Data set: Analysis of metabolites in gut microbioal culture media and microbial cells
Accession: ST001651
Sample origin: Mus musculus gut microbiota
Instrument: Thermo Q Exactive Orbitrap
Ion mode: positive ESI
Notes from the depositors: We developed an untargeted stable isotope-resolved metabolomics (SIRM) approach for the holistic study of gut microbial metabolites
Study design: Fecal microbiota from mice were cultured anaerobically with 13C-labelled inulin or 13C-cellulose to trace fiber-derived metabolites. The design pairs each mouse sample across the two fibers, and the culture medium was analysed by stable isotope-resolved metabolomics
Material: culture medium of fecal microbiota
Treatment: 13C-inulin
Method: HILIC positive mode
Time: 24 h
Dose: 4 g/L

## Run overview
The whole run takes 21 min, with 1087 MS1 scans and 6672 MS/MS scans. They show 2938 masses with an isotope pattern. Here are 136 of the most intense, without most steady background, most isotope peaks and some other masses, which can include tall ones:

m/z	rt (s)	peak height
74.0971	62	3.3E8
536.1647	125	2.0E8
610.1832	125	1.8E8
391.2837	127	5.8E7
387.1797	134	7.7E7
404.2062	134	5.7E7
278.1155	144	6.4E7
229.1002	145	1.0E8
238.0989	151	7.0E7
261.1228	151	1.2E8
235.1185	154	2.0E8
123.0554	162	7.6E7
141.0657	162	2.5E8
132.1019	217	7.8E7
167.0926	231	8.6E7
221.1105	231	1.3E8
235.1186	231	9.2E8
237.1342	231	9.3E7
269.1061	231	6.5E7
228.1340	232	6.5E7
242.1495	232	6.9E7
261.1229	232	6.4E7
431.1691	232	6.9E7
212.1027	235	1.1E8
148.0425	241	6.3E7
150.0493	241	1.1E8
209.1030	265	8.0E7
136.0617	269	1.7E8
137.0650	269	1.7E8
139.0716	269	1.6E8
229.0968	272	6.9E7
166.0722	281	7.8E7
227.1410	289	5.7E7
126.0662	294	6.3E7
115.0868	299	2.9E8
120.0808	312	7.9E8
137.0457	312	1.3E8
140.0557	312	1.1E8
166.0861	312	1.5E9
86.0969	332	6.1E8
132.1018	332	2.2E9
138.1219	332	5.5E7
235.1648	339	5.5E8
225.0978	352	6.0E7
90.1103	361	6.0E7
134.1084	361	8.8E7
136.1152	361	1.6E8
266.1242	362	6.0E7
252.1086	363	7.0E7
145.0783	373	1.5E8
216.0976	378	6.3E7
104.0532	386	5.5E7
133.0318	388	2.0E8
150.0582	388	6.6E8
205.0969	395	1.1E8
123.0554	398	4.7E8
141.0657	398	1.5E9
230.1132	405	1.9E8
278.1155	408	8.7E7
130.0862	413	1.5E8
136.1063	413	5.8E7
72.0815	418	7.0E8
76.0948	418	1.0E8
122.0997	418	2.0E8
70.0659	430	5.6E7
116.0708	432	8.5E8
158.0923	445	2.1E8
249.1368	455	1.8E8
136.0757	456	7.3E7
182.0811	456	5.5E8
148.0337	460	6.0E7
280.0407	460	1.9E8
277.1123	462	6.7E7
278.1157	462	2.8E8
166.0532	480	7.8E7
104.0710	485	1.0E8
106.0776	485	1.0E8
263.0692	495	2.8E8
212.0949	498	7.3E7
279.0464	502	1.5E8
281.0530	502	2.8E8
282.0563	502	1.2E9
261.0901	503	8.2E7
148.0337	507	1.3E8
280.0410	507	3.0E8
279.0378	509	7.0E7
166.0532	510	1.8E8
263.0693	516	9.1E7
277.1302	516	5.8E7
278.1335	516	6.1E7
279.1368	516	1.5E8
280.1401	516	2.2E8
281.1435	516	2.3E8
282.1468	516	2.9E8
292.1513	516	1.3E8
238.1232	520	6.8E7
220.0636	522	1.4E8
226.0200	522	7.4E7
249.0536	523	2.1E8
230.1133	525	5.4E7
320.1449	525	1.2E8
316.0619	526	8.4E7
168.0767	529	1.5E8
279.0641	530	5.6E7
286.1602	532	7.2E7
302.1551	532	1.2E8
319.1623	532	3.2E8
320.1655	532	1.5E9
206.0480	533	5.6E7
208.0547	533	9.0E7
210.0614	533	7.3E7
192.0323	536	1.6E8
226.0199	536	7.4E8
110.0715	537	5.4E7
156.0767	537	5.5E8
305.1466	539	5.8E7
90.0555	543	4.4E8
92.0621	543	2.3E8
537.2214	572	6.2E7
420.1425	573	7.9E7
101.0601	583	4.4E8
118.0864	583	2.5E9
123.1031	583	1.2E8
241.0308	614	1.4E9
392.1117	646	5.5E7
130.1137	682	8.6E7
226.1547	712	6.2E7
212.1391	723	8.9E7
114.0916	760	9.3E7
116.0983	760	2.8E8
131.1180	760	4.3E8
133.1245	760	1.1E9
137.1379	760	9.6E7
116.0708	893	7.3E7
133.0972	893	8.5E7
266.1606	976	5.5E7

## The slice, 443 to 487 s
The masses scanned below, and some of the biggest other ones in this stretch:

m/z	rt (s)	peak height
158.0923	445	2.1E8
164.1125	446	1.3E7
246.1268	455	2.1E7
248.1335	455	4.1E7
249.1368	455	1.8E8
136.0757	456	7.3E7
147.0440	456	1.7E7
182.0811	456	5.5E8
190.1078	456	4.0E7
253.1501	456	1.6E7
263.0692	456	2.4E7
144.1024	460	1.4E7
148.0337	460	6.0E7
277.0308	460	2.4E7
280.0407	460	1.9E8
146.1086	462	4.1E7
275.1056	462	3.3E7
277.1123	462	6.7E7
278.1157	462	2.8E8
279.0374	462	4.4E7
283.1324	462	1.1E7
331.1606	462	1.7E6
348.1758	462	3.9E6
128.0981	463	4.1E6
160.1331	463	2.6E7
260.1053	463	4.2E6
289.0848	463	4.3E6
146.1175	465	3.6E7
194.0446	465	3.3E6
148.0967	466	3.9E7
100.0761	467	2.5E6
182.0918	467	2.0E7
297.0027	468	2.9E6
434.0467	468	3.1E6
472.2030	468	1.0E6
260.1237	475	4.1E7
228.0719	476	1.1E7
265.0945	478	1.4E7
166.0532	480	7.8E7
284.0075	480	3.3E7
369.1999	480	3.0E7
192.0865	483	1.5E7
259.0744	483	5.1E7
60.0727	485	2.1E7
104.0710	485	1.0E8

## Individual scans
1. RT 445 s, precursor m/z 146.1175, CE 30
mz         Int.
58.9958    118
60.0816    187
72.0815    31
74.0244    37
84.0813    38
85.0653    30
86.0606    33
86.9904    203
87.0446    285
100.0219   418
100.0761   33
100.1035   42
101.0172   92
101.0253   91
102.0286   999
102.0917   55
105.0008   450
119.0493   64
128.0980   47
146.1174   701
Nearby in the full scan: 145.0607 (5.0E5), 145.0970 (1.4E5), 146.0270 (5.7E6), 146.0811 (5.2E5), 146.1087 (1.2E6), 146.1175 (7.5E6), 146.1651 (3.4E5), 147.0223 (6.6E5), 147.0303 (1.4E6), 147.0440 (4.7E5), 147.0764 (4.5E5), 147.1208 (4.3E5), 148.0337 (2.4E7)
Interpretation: Composition C7H16NO2+; not identified further. Much of the strong signal is not assigned to this ion. The spectrum may be mixed.

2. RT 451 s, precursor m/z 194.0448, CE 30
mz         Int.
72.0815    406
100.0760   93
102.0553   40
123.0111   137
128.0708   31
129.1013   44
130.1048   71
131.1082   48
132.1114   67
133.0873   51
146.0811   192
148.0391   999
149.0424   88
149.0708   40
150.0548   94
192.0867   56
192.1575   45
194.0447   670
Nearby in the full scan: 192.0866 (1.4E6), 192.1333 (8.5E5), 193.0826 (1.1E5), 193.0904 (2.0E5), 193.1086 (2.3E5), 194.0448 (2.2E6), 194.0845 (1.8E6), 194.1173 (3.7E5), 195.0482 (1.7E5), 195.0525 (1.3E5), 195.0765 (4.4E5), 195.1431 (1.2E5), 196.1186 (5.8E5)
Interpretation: Likely Dopachrome, O=C1C=C2CC(C(=O)O)NC2=CC1=O (C9H7NO4, [M+H]+). (p = 0.70) The spectrum may be mixed.
Peak assignments:
  148.0391 = C8H6NO2+ (loss of CH2O2)
  150.0548 = C8H8NO2+ (loss of CO2)
  194.0447 = C9H8NO4+ precursor
Structure candidates for C9H7NO4 [M+H]+, most likely first:
  Dopachrome, O=C1C=C2CC(C(=O)O)NC2=CC1=O: 70%
  not listed: 30%

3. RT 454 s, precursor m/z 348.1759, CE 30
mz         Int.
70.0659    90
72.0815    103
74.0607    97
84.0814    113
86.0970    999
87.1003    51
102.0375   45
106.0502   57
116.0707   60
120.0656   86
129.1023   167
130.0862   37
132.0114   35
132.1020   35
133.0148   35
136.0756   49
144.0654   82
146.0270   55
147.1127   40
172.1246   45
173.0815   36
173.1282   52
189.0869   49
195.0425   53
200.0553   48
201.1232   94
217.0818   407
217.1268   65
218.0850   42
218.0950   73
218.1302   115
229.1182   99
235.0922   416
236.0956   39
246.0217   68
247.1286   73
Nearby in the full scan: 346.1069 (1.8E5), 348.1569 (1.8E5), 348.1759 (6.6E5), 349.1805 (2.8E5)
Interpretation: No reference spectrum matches. No formula scored well. Low-mass fragments fit 144.0654 C6H10NO3+, 120.0656 C4H10NO3+, 116.0707 C5H10NO2+, 106.0502 C3H8NO3+, 86.0970 C5H12N+, 84.0814 C5H10N+, 74.0607 C3H8NO+, 72.0815 C4H10N+, 70.0659 C4H8N+. Often a marker: 86.0970 (leucine or isoleucine immonium); isomers are possible.

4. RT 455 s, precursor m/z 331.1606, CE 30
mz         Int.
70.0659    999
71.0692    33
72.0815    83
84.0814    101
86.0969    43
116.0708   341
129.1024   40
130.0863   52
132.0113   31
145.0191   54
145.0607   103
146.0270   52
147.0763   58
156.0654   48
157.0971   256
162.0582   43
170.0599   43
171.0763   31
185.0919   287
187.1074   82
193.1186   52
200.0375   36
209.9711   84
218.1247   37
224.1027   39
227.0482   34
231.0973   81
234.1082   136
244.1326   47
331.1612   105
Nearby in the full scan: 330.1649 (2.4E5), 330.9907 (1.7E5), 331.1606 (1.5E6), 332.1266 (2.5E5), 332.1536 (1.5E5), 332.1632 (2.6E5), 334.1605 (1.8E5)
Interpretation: Likely formula C13H22N4O6 ([M+H]+, ion C13H23N4O6+). (p = 0.82).
Peak assignments:
  70.0659 = C4H8N+
  72.0815 = C4H10N+
  84.0814 = C5H10N+
  86.0969 = C5H12N+
  116.0708 = C5H10NO2+
  129.1024 = C6H13N2O+
  130.0863 = C6H12NO2+
  145.0607 = C5H9N2O3+
  147.0763 = C5H11N2O3+
  156.0654 = C7H10NO3+
  157.0971 = C7H13N2O2+
  170.0599 = C11H8NO+
  185.0919 = C8H13N2O3+
  187.1074 = C8H15N2O3+
  193.1186 = C7H17N2O4+
  231.0973 = C9H15N2O5+
  234.1082 = C8H16N3O5+ (loss of C5H7NO)
  331.1612 = C13H23N4O6+ precursor
Structure candidates for C13H22N4O6 [M+H]+, most likely first:
  CC(NC(=O)CNC(=O)C(CO)NC(=O)C1CCCN1)C(=O)O (in silico): 13%
  not listed: 87%

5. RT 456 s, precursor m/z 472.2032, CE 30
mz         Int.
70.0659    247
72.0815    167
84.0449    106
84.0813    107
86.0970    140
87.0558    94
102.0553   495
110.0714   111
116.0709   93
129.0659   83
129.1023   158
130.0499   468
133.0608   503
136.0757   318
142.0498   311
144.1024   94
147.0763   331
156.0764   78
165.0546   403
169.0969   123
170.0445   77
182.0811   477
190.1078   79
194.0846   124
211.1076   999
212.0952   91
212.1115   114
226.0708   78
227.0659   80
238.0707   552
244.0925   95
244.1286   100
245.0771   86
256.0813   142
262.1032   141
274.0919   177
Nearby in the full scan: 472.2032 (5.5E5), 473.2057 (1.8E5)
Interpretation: Best ion formula, uncertain: C19H30N5O9+. The call may need more than this one scan. (p = 0.59).
Peak assignments:
  70.0659 = C4H8N+
  72.0815 = C4H10N+
  84.0449 = C4H6NO+
  84.0813 = C5H10N+
  86.0970 = C5H12N+
  87.0558 = C3H7N2O+
  102.0553 = C4H8NO2+
  110.0714 = C5H8N3+
  116.0709 = C5H10NO2+
  129.0659 = C5H9N2O2+
  129.1023 = C6H13N2O+
  130.0499 = C5H8NO3+
  133.0608 = C4H9N2O3+
  136.0757 = C8H10NO+
  142.0498 = C6H8NO3+
  144.1024 = C7H14NO2+
  147.0763 = C5H11N2O3+
  156.0764 = C6H10N3O2+
  165.0546 = C9H9O3+
  169.0969 = C8H13N2O2+
  170.0445 = C7H8NO4+
  182.0811 = C9H12NO3+
  190.1078 = C8H16NO4+
  194.0846 = C13H10N2+•
  211.1076 = C10H15N2O3+
  226.0708 = C10H12NO5+
  227.0659 = C9H11N2O5+
  238.0707 = C11H12NO5+
  244.0925 = C9H14N3O5+
  244.1286 = C10H18N3O4+
  245.0771 = C9H13N2O6+
  256.0813 = C11H14NO6+
  262.1032 = C9H16N3O6+
  274.0919 = C11H16NO7+

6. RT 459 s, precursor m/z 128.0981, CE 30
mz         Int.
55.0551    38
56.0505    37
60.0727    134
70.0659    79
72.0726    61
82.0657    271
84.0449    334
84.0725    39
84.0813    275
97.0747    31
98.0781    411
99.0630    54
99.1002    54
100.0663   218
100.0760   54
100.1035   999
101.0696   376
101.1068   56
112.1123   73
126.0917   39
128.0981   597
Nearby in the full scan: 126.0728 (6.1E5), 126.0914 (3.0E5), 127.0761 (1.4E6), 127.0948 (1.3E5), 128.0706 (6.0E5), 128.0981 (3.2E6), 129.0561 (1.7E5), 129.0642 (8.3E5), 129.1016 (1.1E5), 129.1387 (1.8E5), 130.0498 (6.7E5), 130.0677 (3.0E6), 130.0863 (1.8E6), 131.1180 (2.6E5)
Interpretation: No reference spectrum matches. No formula scored well. Neutral losses: CO to 100.1035, C2H4 to 100.0663.

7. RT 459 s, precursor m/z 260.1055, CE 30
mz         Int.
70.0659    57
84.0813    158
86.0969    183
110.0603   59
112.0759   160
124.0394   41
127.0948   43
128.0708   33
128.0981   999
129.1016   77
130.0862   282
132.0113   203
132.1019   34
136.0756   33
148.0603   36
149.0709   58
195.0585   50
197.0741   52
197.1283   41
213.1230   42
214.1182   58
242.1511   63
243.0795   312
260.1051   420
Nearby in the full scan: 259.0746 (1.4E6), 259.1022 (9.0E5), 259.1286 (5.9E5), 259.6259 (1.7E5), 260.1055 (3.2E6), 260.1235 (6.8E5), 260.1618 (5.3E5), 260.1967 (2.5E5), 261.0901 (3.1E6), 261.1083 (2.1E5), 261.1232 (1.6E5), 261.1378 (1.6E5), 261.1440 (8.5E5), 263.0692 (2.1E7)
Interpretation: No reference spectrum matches. No formula scored well. Neutral losses: NH3 to 243.0795. Low-mass fragments fit 112.0759 C6H10NO+, 110.0603 C6H8NO+, 86.0969 C5H12N+, 84.0813 C5H10N+, 70.0659 C4H8N+. Often a marker: 86.0969 (leucine or isoleucine immonium), 84.0813 (lysine or pipecolate immonium); isomers are possible.

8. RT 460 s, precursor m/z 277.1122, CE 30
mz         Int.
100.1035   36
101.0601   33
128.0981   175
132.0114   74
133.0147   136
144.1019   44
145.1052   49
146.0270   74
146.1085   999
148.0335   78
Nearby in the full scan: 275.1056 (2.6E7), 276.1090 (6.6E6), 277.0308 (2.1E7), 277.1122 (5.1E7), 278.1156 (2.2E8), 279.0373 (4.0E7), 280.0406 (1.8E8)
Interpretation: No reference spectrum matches. No formula scored well.

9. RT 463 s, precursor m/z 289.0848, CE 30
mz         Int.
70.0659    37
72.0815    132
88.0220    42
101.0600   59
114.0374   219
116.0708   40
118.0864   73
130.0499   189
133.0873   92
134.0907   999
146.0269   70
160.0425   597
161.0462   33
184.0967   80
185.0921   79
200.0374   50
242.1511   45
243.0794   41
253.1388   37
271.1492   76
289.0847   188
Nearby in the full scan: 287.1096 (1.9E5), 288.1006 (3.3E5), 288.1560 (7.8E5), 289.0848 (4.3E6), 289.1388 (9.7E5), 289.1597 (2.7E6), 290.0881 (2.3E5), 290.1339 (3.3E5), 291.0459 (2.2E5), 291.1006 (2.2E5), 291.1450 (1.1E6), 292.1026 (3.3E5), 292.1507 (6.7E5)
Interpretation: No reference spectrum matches. No formula scored well. Neutral losses: C5H7NO3 to 160.0425. Low-mass fragments fit 130.0499 C5H8NO3+, 118.0864 C5H12NO2+, 101.0600 C5H9O2+, 72.0815 C4H10N+.

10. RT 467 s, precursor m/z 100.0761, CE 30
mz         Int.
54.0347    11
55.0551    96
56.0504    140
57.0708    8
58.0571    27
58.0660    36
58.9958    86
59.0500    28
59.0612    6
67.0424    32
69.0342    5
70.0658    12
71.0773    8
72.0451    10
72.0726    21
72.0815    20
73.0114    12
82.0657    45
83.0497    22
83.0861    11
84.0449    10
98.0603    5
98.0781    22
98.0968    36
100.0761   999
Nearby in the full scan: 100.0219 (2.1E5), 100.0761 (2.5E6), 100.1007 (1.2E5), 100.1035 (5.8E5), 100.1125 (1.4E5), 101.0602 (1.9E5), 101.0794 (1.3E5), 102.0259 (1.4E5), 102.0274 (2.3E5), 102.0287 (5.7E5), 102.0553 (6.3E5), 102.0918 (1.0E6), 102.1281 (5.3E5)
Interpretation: Likely formula C5H9NO ([M+H]+, ion C5H10NO+). (p = 0.74).
Peak assignments:
  54.0347 = C3H4N+ (loss of C2H6O)
  55.0551 = C4H7+ (loss of CH3NO)
  56.0504 = C3H6N+ (loss of C2H4O)
  57.0708 = C4H9+ (loss of HNCO)
  58.0660 = C3H8N+ (loss of C2H2O)
  59.0500 = C3H7O+ (loss of C2H3N)
  70.0658 = C4H8N+ (loss of CH2O)
  72.0451 = C3H6NO+ (loss of C2H4)
  72.0815 = C4H10N+ (loss of CO)
  82.0657 = C5H8N+ (loss of H2O)
  83.0497 = C5H7O+ (loss of NH3)
  84.0449 = C4H6NO+ (loss of CH4)
  100.0761 = C5H10NO+ precursor
Structure candidates for C5H11NO2 [M+H-H2O]+, most likely first:
  5-aminopentanoate, NCCCCC(=O)O: 11%
  not listed: 89%

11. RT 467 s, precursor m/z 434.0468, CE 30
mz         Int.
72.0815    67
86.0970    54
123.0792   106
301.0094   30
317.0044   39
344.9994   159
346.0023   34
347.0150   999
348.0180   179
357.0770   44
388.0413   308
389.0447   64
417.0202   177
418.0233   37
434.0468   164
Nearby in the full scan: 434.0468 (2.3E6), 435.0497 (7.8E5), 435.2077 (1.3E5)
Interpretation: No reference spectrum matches. No formula scored well. Neutral losses: NH3 to 417.0202, CH2O2 to 388.0413. Low-mass fragments fit 86.0970 C5H12N+, 72.0815 C4H10N+.

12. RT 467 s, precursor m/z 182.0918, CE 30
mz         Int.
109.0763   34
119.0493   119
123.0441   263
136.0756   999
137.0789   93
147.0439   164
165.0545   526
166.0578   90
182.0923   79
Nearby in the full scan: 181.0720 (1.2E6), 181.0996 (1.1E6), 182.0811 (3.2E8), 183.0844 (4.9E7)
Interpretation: Best ion formula, uncertain: C8H12N3O2+. The spectrum may be mixed.

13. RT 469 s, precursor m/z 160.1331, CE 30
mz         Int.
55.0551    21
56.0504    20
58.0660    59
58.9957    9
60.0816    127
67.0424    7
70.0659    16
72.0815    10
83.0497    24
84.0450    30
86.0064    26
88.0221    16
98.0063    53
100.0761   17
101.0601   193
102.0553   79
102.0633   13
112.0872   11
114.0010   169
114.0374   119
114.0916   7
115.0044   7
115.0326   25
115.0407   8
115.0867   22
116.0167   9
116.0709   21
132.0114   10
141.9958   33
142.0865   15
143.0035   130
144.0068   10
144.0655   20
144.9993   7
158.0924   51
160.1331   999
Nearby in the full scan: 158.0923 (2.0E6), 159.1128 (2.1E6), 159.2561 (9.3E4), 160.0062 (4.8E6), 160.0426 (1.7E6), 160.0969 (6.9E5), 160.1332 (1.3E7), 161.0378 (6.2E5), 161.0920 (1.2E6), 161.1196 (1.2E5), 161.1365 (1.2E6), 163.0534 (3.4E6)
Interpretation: Composition C8H18NO2+; not identified further.

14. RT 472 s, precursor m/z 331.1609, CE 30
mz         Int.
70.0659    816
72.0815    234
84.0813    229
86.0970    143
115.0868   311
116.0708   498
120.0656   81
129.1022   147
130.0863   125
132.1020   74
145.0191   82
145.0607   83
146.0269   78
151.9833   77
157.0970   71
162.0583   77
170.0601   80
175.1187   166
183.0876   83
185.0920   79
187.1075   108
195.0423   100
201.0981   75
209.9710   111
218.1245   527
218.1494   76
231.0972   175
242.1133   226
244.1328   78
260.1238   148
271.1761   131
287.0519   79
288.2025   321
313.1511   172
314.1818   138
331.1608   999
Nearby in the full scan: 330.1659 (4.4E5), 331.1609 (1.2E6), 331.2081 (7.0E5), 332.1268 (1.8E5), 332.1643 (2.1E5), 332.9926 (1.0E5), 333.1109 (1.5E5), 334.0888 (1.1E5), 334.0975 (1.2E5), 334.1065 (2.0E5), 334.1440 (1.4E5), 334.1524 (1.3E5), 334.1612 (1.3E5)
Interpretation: Likely formula C13H22N4O6 ([M+H]+, ion C13H23N4O6+). This scan alone may not settle the call. (p = 0.77).
Peak assignments:
  70.0659 = C4H8N+
  72.0815 = C4H10N+
  84.0813 = C5H10N+
  86.0970 = C5H12N+
  115.0868 = C5H11N2O+
  116.0708 = C5H10NO2+
  120.0656 = C4H10NO3+
  129.1022 = C6H13N2O+
  130.0863 = C6H12NO2+
  132.1020 = C6H14NO2+
  145.0607 = C5H9N2O3+
  157.0970 = C7H13N2O2+
  170.0601 = C11H8NO+
  175.1187 = C6H15N4O2+
  185.0920 = C8H13N2O3+
  187.1075 = C8H15N2O3+
  201.0981 = C7H13N4O3+
  218.1494 = C9H20N3O3+
  231.0972 = C9H15N2O5+
  242.1133 = C10H16N3O4+ (loss of C3H7NO2)
  260.1238 = C10H18N3O5+ (loss of C3H5NO)
  313.1511 = C13H21N4O5+ (loss of H2O)
  331.1608 = C13H23N4O6+ precursor

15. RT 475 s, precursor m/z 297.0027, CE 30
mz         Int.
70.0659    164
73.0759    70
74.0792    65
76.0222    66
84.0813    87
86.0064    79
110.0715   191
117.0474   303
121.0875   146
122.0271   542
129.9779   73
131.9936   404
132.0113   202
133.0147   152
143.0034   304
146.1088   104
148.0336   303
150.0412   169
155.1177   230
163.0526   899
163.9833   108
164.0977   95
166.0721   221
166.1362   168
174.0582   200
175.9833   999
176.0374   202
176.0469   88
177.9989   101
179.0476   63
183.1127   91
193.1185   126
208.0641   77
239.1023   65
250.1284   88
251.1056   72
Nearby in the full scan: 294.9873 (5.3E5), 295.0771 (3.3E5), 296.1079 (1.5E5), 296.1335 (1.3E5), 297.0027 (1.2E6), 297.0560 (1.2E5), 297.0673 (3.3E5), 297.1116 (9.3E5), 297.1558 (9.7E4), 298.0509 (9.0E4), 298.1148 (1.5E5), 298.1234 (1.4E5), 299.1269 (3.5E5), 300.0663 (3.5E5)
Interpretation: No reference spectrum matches. No formula scored well. Low-mass fragments fit 84.0813 C5H10N+, 73.0759 C3H9N2+, 70.0659 C4H8N+. Often a marker: 70.0659 (proline immonium); isomers are possible. The spectrum may be mixed.

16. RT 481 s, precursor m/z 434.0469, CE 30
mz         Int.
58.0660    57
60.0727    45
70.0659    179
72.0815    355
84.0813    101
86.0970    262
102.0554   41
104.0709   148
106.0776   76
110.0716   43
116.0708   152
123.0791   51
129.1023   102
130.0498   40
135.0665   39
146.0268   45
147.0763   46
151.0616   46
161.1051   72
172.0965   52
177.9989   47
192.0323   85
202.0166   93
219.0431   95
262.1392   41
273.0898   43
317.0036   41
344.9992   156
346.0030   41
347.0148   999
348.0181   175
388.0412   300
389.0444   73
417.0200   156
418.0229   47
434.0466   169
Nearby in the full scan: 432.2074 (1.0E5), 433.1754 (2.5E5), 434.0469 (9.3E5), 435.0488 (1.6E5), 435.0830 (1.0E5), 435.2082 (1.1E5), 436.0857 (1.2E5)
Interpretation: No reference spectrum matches. No formula scored well. Neutral losses: NH3 to 417.0200, CH2O2 to 388.0412. Low-mass fragments fit 116.0708 C5H10NO2+, 104.0709 C4H10NO2+, 86.0970 C5H12N+, 84.0813 C5H10N+, 72.0815 C4H10N+, 70.0659 C4H8N+, 58.0660 C3H8N+. Often a marker: 86.0970 (leucine or isoleucine immonium), 70.0659 (proline immonium); isomers are possible.

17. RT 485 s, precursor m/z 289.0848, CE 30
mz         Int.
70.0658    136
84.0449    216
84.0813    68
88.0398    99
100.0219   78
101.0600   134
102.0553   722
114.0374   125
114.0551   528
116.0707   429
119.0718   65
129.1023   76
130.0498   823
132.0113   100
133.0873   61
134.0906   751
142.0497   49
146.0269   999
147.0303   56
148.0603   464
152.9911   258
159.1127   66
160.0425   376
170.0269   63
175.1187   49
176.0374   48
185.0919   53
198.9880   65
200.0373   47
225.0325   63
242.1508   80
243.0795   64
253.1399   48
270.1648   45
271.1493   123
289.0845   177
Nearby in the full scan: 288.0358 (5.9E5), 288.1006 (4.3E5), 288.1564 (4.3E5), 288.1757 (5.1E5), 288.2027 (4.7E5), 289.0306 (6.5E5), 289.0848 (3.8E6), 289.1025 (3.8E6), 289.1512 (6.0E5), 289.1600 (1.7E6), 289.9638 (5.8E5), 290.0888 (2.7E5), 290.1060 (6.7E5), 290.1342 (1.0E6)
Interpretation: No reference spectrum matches. No formula scored well. Neutral losses: C5H7NO3 to 160.0425. Low-mass fragments fit 130.0498 C5H8NO3+, 116.0707 C5H10NO2+, 114.0551 C5H8NO2+, 102.0553 C4H8NO2+, 101.0600 C5H9O2+, 88.0398 C3H6NO2+, 84.0813 C5H10N+, 84.0449 C4H6NO+, 70.0658 C4H8N+. Often a marker: 84.0449 (glutamate or glutamine fragment); isomers are possible. The spectrum may be mixed.

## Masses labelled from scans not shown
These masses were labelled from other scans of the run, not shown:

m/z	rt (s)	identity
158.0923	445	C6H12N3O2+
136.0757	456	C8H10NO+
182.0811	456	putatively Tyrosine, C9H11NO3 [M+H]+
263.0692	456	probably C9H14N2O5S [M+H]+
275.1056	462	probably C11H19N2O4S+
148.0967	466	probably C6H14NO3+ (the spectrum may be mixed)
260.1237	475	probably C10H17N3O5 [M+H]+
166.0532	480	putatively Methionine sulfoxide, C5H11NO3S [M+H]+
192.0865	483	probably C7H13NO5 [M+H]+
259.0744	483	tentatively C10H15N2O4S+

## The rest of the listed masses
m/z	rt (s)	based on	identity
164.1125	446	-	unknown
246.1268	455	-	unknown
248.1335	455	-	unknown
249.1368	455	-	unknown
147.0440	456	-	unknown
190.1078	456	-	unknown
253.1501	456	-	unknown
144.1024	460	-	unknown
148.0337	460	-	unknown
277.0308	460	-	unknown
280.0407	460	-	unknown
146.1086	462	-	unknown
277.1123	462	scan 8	unknown
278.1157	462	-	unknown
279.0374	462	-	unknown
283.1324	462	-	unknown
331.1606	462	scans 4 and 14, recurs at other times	probably C13H22N4O6 [M+H]+ (perhaps background, or a peak's tail)
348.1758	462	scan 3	unknown
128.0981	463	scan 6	unknown
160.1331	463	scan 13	probably C8H18NO2+
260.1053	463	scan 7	unknown
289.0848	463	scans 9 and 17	unknown
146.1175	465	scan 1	probably C7H16NO2+ (the spectrum may be mixed)
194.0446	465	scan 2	likely Dopachrome, C9H7NO4 [M+H]+ (the spectrum may be mixed)
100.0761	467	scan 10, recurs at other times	probably C5H9NO [M+H]+ (perhaps background, or a peak's tail)
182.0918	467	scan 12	tentatively C8H12N3O2+ (the spectrum may be mixed)
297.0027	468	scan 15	unknown
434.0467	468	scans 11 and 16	unknown
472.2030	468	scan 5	tentatively C19H30N5O9+
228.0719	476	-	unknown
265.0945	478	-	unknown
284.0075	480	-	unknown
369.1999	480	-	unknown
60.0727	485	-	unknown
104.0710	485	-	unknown